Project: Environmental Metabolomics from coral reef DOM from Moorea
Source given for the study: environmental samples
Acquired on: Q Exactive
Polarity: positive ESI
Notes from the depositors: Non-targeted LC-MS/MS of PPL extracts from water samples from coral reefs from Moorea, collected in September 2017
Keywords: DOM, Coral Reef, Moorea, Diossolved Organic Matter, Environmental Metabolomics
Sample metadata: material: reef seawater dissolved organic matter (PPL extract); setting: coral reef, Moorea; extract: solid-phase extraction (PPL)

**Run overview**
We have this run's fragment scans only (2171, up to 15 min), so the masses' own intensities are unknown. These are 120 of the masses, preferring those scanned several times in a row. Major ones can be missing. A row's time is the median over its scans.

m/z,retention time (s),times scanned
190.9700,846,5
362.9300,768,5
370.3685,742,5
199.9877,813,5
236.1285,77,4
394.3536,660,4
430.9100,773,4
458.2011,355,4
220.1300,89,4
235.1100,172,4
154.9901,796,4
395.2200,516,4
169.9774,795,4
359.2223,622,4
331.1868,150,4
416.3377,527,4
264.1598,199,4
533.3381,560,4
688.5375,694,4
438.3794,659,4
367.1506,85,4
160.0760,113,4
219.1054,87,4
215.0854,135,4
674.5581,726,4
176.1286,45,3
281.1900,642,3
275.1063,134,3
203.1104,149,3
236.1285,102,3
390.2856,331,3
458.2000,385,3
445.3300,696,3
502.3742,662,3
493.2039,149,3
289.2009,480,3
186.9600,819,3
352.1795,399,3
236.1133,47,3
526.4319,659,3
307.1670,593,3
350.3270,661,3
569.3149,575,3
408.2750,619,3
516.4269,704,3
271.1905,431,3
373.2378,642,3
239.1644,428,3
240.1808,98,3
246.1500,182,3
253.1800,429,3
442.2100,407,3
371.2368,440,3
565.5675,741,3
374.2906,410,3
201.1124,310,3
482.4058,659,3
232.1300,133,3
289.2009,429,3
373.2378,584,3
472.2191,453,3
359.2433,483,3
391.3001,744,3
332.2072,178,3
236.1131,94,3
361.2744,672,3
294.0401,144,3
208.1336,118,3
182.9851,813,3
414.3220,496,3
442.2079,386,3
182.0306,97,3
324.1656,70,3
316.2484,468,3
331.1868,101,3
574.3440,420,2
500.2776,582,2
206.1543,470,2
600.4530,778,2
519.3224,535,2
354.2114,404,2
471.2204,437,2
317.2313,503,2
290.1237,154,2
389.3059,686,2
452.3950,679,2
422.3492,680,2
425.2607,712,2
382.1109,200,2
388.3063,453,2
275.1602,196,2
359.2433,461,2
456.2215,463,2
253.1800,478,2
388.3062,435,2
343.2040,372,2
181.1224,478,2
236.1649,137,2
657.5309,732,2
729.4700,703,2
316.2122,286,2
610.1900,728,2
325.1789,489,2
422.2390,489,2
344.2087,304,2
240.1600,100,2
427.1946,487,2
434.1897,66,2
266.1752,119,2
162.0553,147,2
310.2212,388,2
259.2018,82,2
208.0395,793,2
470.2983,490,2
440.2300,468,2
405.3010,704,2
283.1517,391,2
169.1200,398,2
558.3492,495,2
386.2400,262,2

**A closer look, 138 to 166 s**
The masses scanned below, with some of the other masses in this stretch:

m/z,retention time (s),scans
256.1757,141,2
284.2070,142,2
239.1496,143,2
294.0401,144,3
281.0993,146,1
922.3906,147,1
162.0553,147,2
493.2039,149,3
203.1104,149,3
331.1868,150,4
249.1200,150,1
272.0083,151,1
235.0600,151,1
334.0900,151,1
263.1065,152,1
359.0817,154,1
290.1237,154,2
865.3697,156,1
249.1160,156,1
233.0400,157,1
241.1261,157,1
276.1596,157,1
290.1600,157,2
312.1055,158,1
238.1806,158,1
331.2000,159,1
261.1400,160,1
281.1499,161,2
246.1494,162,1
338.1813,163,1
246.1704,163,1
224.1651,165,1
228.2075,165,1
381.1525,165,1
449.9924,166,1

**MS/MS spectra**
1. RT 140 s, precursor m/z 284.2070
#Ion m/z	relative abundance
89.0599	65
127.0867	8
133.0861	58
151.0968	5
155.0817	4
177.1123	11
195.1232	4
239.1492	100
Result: Tentatively 3,6,9,12,15-Pentaoxaheptadecan-1-ol, CCOCCOCCOCCOCCOCCO (C12H26O6, [M+NH4]+). Class: Organooxygen compounds.
Peak assignments:
- 89.0599 C4H9O2+
- 133.0861 C6H13O3+
- 151.0968 C6H15O4+
- 195.1232 C8H19O5+ loss of C4H11NO
- 239.1492 C10H23O6+ loss of C2H7N
Structure candidates for C12H26O6 [M+NH4]+, most likely first:
- 54% 3,6,9,12,15-Pentaoxaheptadecan-1-ol, CCOCCOCCOCCOCCOCCO
- 46% not listed

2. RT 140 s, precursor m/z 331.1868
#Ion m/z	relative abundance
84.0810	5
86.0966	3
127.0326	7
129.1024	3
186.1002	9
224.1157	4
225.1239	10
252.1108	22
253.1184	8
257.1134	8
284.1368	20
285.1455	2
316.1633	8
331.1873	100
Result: C15H27N2O6+; most likely C15H26N2O6 as [M+H]+. No structure assigned. Class: Carboxylic acids and derivatives.
Peak assignments:
- 84.0810 C5H10N+
- 86.0966 C5H12N+
- 129.1024 C6H13N2O+
- 224.1157 C11H16N2O3+•
- 225.1239 C11H17N2O3+
- 252.1108 C12H16N2O4+•
- 253.1184 C12H17N2O4+
- 257.1134 C11H17N2O5+ loss of C4H10O
- 284.1368 C13H20N2O5+•
- 285.1455 C13H21N2O5+ loss of C2H6O
- 316.1633 C14H24N2O6+•
- 331.1873 C15H27N2O6+ (precursor)
Structure candidates for C15H26N2O6 [M+H]+, most likely first:
- 11% CN=C1CC(O)(CO)CC(NC(C(=O)OC)C(C)OC)=C1OC (in silico)
- 89% not listed

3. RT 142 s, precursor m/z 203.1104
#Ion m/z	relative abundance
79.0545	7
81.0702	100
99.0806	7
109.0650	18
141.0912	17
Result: Precursor ion composition C10H19O2S+; no structure assigned.
Peak assignments:
- 79.0545 C6H7+
- 81.0702 C6H9+
- 99.0806 C6H11O+
- 109.0650 C7H9O+
- 141.0912 C8H13O2+ loss of C2H6S

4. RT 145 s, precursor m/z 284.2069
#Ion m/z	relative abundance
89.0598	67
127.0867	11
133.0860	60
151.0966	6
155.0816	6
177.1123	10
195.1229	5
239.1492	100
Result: Tentatively 3,6,9,12,15-Pentaoxaheptadecan-1-ol, CCOCCOCCOCCOCCOCCO (C12H26O6, [M+NH4]+). Class: Organooxygen compounds.
Peak assignments:
- 89.0598 C4H9O2+
- 133.0860 C6H13O3+
- 151.0966 C6H15O4+
- 195.1229 C8H19O5+ loss of C4H11NO
- 239.1492 C10H23O6+ loss of C2H7N
Structure candidates for C12H26O6 [M+NH4]+, most likely first:
- 54% 3,6,9,12,15-Pentaoxaheptadecan-1-ol, CCOCCOCCOCCOCCOCCO
- 46% not listed

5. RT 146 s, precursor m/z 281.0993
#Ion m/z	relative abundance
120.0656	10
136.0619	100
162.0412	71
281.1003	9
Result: Tentatively 3-hydroxy-2-(7H-purin-6-ylcarbamoylamino)butanoic acid, CC(O)C(NC(=O)Nc1ncnc2nc[nH]c12)C(=O)O (C10H12N6O4, [M+H]+).
Peak assignments:
- 120.0656 C4H10NO3+
- 136.0619 C5H6N5+
- 162.0412 C6H4N5O+
- 281.1003 C10H13N6O4+ (precursor)
Structure candidates for C10H12N6O4 [M+H]+, most likely first:
- 66% 3-hydroxy-2-(7H-purin-6-ylcarbamoylamino)butanoic acid, CC(O)C(NC(=O)Nc1ncnc2nc[nH]c12)C(=O)O
- 34% not listed

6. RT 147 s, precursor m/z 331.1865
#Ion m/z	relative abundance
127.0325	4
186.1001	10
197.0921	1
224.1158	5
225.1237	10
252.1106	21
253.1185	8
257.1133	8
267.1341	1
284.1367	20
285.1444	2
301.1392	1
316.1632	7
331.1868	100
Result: C15H27N2O6+; most likely C15H26N2O6 as [M+H]+. No structure assigned. Class: Carboxylic acids and derivatives.
Peak assignments:
- 197.0921 C9H13N2O3+
- 224.1158 C11H16N2O3+•
- 225.1237 C11H17N2O3+
- 252.1106 C12H16N2O4+•
- 253.1185 C12H17N2O4+
- 257.1133 C11H17N2O5+ loss of C4H10O
- 267.1341 C13H19N2O4+
- 284.1367 C13H20N2O5+•
- 285.1444 C13H21N2O5+ loss of C2H6O
- 301.1392 C13H21N2O6+ loss of C2H6
- 316.1632 C14H24N2O6+•
- 331.1868 C15H27N2O6+ (precursor)
Structure candidates for C15H26N2O6 [M+H]+, most likely first:
- 11% CN=C1CC(O)(CO)CC(NC(C(=O)OC)C(C)OC)=C1OC (in silico)
- 89% not listed

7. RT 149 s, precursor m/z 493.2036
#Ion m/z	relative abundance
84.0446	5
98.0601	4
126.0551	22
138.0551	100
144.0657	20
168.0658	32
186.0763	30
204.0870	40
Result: Ion formula C20H33N2O12+; adduct and structure open. Class: Organooxygen compounds.
Peak assignments:
- 84.0446 C4H6NO+
- 98.0601 C5H8NO+
- 126.0551 C6H8NO2+
- 138.0551 C7H8NO2+
- 144.0657 C6H10NO3+
- 168.0658 C8H10NO3+
- 186.0763 C8H12NO4+
- 204.0870 C8H14NO5+

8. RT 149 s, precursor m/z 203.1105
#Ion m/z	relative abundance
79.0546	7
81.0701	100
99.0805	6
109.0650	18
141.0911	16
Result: Precursor ion composition C10H19O2S+; no structure assigned.
Peak assignments:
- 79.0546 C6H7+
- 81.0701 C6H9+
- 99.0805 C6H11O+
- 109.0650 C7H9O+
- 141.0911 C8H13O2+ loss of C2H6S

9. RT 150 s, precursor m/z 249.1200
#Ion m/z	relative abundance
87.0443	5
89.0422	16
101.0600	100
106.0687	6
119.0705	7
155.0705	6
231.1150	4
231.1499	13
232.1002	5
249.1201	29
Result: By mass alone: 155.0705 C8H11O3+, 119.0705 C5H11O3+, 101.0600 C5H9O2+, 87.0443 C4H7O2+.

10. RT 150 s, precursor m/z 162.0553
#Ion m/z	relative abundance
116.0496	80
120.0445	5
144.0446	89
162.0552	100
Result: C9H8NO2+; most likely C9H7NO2 as [M+H]+. No structure assigned.
Peak assignments:
- 116.0496 C8H6N+ loss of CH2O2
- 120.0445 C7H6NO+ loss of C2H2O
- 144.0446 C9H6NO+ loss of H2O
- 162.0552 C9H8NO2+ (precursor)
Structure candidates for C9H7NO2 [M+H]+, most likely first:
- 26% 2,4-Quinolinediol, Oc1cc(O)c2ccccc2n1
- 4% 3-(hydroxymethyl)indol-2-one, O=C1N=c2ccccc2=C1CO
- 70% not listed

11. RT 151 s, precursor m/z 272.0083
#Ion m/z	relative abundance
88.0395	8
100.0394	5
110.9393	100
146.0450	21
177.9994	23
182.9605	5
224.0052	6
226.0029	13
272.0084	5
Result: Ranked ion formulas (unconfirmed): C6H12NO7P2+, score 0.16. Precursor loses CH2O2 to 226.0029. By mass alone: 146.0450 C5H8NO4+, 100.0394 C4H6NO2+, 88.0395 C3H6NO2+.

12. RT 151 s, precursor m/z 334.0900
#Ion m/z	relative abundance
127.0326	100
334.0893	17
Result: Ranked ion formulas (unconfirmed): C12H20N3O4S2+, score 0.16.

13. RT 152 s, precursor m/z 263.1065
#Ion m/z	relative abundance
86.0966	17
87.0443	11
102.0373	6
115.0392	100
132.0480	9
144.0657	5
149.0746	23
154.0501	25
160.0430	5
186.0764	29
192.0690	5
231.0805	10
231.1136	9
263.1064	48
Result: C10H19N2O4S+; most likely C10H18N2O4S as [M+H]+. No structure assigned. Class: Carboxylic acids and derivatives.
Peak assignments:
- 86.0966 C5H12N+
- 87.0443 C4H7O2+
- 102.0373 C4H8NS+
- 115.0392 C5H7O3+
- 132.0480 C5H10NOS+
- 144.0657 C6H10NO3+
- 149.0746 C5H13N2OS+
- 154.0501 C7H8NO3+
- 160.0430 C6H10NO2S+
- 186.0764 C8H12NO4+ loss of C2H7NS
- 192.0690 C7H14NO3S+ loss of C3H5NO
- 231.0805 C9H15N2O3S+ loss of CH4O
- 263.1064 C10H19N2O4S+ (precursor)

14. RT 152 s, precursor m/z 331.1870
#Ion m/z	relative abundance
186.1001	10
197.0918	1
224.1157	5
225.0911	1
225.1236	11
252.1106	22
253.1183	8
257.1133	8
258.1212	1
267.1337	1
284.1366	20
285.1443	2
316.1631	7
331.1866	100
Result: C15H27N2O6+; most likely C15H26N2O6 as [M+H]+. No structure assigned. Class: Carboxylic acids and derivatives.
Peak assignments:
- 197.0918 C9H13N2O3+
- 224.1157 C11H16N2O3+•
- 225.1236 C11H17N2O3+
- 252.1106 C12H16N2O4+•
- 253.1183 C12H17N2O4+
- 257.1133 C11H17N2O5+ loss of C4H10O
- 267.1337 C13H19N2O4+
- 284.1366 C13H20N2O5+•
- 285.1443 C13H21N2O5+ loss of C2H6O
- 316.1631 C14H24N2O6+•
- 331.1866 C15H27N2O6+ (precursor)
Structure candidates for C15H26N2O6 [M+H]+, most likely first:
- 11% CN=C1CC(O)(CO)CC(NC(C(=O)OC)C(C)OC)=C1OC (in silico)
- 89% not listed

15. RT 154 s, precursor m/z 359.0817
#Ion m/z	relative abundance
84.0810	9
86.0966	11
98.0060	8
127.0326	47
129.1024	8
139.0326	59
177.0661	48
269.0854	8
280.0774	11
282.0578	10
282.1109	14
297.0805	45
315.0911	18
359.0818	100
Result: C16H15N4O4S+; most likely C16H14N4O4S as [M+H]+. No structure assigned.
Peak assignments:
- 98.0060 C4H4NS+
- 127.0326 C5H7N2S+
- 139.0326 C6H7N2S+
- 177.0661 C9H9N2O2+
- 269.0854 C14H13N4S+ loss of C2H2O4
- 280.0774 C15H12N4S+•
- 282.1109 C15H14N4O2+•
- 297.0805 C15H13N4OS+ loss of CH2O3
- 315.0911 C15H15N4O2S+ loss of CO2
- 359.0818 C16H15N4O4S+ (precursor)

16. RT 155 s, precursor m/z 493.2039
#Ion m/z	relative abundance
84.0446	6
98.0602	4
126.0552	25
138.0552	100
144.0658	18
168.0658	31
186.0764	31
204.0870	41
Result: Ion formula C20H33N2O12+; adduct and structure open. Class: Organooxygen compounds.
Peak assignments:
- 84.0446 C4H6NO+
- 98.0602 C5H8NO+
- 126.0552 C6H8NO2+
- 138.0552 C7H8NO2+
- 144.0658 C6H10NO3+
- 168.0658 C8H10NO3+
- 186.0764 C8H12NO4+
- 204.0870 C8H14NO5+

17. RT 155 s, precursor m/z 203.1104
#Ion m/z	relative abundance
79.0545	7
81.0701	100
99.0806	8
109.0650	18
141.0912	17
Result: The ion is best explained as C10H19O2S+.
Peak assignments:
- 79.0545 C6H7+
- 81.0701 C6H9+
- 99.0806 C6H11O+
- 109.0650 C7H9O+
- 141.0912 C8H13O2+ loss of C2H6S

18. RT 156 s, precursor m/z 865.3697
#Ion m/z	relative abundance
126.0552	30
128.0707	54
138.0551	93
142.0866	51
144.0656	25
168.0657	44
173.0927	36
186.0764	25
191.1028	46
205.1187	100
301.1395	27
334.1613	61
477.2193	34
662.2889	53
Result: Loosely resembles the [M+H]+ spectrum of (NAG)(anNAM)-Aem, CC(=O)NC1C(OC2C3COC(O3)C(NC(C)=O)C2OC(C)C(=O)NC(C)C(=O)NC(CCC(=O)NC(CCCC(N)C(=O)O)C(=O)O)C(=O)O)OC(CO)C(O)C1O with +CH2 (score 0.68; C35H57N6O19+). Precursor loses C8H13NO5 to 662.2889. By mass alone: 173.0927 C7H13N2O3+, 168.0657 C8H10NO3+, 144.0656 C6H10NO3+, 142.0866 C7H12NO2+, 138.0551 C7H8NO2+, 128.0707 C6H10NO2+, 126.0552 C6H8NO2+.

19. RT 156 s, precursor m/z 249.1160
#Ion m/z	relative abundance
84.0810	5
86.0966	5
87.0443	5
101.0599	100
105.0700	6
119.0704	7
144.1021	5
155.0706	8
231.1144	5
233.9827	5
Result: Ranked ion formulas (unconfirmed): C11H21O4S+, score 0.14. By mass alone: 119.0704 C5H11O3+, 105.0700 C8H9+, 101.0599 C5H9O2+.

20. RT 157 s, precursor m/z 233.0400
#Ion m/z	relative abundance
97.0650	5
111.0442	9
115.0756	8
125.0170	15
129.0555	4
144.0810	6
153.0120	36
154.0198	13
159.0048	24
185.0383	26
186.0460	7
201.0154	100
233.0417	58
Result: Unknown.

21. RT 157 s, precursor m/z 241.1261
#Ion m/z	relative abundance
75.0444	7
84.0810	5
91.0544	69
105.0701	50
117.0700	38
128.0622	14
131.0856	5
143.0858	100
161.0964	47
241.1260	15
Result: Ranked ion formulas (unconfirmed): C13H21O2S+, score 0.75. If C13H21O2S+: fragments: 161.0964 C11H13O+, 143.0858 C11H11+, 131.0856 C10H11+, 117.0700 C9H9+, 105.0701 C8H9+, 91.0544 C7H7+, 75.0444 C3H7O2+.

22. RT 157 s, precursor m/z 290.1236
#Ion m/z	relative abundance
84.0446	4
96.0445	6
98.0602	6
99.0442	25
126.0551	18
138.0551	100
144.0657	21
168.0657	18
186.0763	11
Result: Ion formula C12H20NO7+; adduct and structure open. Class: Organooxygen compounds.
Peak assignments:
- 84.0446 C4H6NO+
- 96.0445 C5H6NO+
- 98.0602 C5H8NO+
- 99.0442 C5H7O2+
- 126.0551 C6H8NO2+
- 138.0551 C7H8NO2+
- 144.0657 C6H10NO3+
- 168.0657 C8H10NO3+
- 186.0763 C8H12NO4+

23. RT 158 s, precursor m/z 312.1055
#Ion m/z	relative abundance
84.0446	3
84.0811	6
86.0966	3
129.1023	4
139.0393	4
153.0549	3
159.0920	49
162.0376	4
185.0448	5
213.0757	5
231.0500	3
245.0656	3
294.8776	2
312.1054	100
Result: Ion formula C12H19NNaO7+; adduct and structure open. This ion alone may not settle the call.

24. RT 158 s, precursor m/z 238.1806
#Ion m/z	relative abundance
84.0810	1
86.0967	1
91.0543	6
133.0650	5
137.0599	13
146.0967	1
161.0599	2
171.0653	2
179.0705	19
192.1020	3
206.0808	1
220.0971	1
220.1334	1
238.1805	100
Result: By mass alone: 91.0543 C7H7+, 86.0967 C5H12N+, 84.0810 C5H10N+. Possible markers: 91.0543 (benzyl or tropylium).

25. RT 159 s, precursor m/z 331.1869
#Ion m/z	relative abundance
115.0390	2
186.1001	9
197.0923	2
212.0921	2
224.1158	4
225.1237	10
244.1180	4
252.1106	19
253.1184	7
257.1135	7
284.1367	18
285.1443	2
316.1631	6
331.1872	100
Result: C15H27N2O6+; most likely C15H26N2O6 as [M+H]+. No structure assigned. Class: Carboxylic acids and derivatives.
Peak assignments:
- 115.0390 C5H7O3+
- 197.0923 C9H13N2O3+
- 212.0921 C10H14NO4+
- 224.1158 C11H16N2O3+•
- 225.1237 C11H17N2O3+
- 244.1180 C11H18NO5+ loss of C4H9NO
- 252.1106 C12H16N2O4+•
- 253.1184 C12H17N2O4+
- 257.1135 C11H17N2O5+ loss of C4H10O
- 284.1367 C13H20N2O5+•
- 285.1443 C13H21N2O5+ loss of C2H6O
- 316.1631 C14H24N2O6+•
- 331.1872 C15H27N2O6+ (precursor)
Structure candidates for C15H26N2O6 [M+H]+, most likely first:
- 11% CN=C1CC(O)(CO)CC(NC(C(=O)OC)C(C)OC)=C1OC (in silico)
- 89% not listed

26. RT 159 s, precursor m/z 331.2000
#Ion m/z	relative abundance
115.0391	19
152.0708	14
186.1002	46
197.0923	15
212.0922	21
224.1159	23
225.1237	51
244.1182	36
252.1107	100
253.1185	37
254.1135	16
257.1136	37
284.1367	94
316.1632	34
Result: By mass alone: 152.0708 C8H10NO2+, 115.0391 C5H7O3+.

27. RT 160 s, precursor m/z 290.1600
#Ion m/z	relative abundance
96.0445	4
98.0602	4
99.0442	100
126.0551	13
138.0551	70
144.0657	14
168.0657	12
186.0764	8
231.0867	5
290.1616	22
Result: Ion formula C13H24NO6+; adduct and structure open.
Peak assignments:
- 96.0445 C5H6NO+
- 98.0602 C5H8NO+
- 99.0442 C5H7O2+
- 126.0551 C6H8NO2+
- 138.0551 C7H8NO2+
- 144.0657 C6H10NO3+
- 186.0764 C8H12NO4+
- 231.0867 C10H15O6+ loss of C3H9N
- 290.1616 C13H24NO6+ (precursor)

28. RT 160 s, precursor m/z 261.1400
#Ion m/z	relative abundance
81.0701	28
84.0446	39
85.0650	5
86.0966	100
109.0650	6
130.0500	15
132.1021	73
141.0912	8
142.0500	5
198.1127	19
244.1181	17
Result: By mass alone: 132.1021 C6H14NO2+, 86.0966 C5H12N+, 84.0446 C4H6NO+, 81.0701 C6H9+. Possible markers: 86.0966 (leucine or isoleucine immonium), 84.0446 (glutamate or glutamine fragment).

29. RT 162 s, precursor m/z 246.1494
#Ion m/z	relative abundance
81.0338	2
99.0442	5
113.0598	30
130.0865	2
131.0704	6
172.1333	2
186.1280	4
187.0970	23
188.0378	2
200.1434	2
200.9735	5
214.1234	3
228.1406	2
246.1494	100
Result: Ion formula C15H20NO2+; adduct and structure open.
Peak assignments:
- 81.0338 C5H5O+
- 99.0442 C5H7O2+
- 113.0598 C6H9O2+
- 130.0865 C6H12NO2+
- 186.1280 C13H16N+ loss of C2H4O2
- 200.1434 C14H18N+ loss of CH2O2
- 214.1234 C14H16NO+ loss of CH4O
- 246.1494 C15H20NO2+ (precursor)

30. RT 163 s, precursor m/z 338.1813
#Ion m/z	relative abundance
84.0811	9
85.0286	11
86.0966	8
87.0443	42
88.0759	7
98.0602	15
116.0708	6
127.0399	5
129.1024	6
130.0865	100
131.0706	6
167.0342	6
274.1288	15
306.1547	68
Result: C14H28NO8+; most likely C14H27NO8 as [M+H]+. No structure assigned. A better scan would help confirm this.
Peak assignments:
- 84.0811 C5H10N+
- 85.0286 C4H5O2+
- 86.0966 C5H12N+
- 87.0443 C4H7O2+
- 88.0759 C4H10NO+
- 98.0602 C5H8NO+
- 116.0708 C5H10NO2+
- 127.0399 C6H7O3+
- 130.0865 C6H12NO2+
- 131.0706 C6H11O3+
- 167.0342 C8H7O4+
- 274.1288 C12H20NO6+
- 306.1547 C13H24NO7+ loss of CH4O

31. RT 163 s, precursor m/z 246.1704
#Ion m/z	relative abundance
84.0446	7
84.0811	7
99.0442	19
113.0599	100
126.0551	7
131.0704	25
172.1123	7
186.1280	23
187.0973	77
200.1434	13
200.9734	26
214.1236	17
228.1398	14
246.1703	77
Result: C12H24NO4+; most likely C12H24NO4 as [M]+. No structure assigned.
Peak assignments:
- 84.0446 C4H6NO+
- 84.0811 C5H10N+
- 99.0442 C5H7O2+
- 113.0599 C6H9O2+
- 126.0551 C6H8NO2+
- 131.0704 C6H11O3+
- 187.0973 C9H15O4+ loss of C3H9N
- 246.1703 C12H24NO4+ (precursor)

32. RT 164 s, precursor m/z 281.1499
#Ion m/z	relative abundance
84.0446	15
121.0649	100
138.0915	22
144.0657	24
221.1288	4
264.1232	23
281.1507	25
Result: C14H21N2O4+; most likely C14H20N2O4 as [M+H]+. No structure assigned. Class: Carboxylic acids and derivatives.
Peak assignments:
- 84.0446 C4H6NO+
- 121.0649 C8H9O+
- 138.0915 C8H12NO+
- 144.0657 C6H10NO3+
- 221.1288 C12H17N2O2+ loss of C2H4O2
- 264.1232 C14H18NO4+ loss of NH3
- 281.1507 C14H21N2O4+ (precursor)
Structure candidates for C14H20N2O4 [M+H]+, most likely first:
- 14% COC(=O)C(N)CCC(=O)NCCc1ccc(O)cc1 (in silico)
- 86% not listed

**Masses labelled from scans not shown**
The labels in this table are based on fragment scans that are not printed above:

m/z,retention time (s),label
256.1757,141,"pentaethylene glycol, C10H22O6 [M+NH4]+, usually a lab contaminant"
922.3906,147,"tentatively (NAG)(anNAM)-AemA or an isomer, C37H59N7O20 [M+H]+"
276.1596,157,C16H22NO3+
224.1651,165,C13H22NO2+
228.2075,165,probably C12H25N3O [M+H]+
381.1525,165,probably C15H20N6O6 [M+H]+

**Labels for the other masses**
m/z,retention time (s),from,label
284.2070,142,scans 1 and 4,"tentatively 3,6,9,12,15-Pentaoxaheptadecan-1-ol, C12H26O6 [M+NH4]+, usually a lab contaminant"
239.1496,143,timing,"probably [M+H]+ of the molecule that gives 256.1757 (pentaethylene glycol), usually a lab contaminant"
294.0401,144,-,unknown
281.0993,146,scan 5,"tentatively 3-hydroxy-2-(7H-purin-6-ylcarbamoylamino)butanoic acid, C10H12N6O4 [M+H]+"
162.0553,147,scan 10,probably C9H7NO2 [M+H]+
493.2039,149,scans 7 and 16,C20H33N2O12+
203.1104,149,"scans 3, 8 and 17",C10H19O2S+
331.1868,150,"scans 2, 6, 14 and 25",probably C15H26N2O6 [M+H]+
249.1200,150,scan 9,unknown
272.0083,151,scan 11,unknown
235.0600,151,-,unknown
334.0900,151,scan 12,unknown
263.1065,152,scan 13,probably C10H18N2O4S [M+H]+
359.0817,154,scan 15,probably C16H14N4O4S [M+H]+
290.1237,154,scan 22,C12H20NO7+
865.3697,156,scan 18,unknown
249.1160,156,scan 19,unknown
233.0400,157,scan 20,unknown
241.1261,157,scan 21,unknown
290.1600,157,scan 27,C13H24NO6+
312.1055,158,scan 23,probably C12H19NNaO7+
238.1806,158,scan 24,unknown
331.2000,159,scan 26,unknown
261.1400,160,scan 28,unknown
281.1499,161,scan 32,probably C14H20N2O4 [M+H]+
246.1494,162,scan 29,C15H20NO2+
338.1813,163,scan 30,probably C14H27NO8 [M+H]+
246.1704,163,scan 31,probably C12H24NO4 [M]+
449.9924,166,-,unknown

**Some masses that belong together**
- At 141 s, 2 masses probably come from one molecule, pentaethylene glycol (C10H22O6), usually a lab contaminant: 256.1757 [M+NH4]+ and 239.1496 [M+H]+.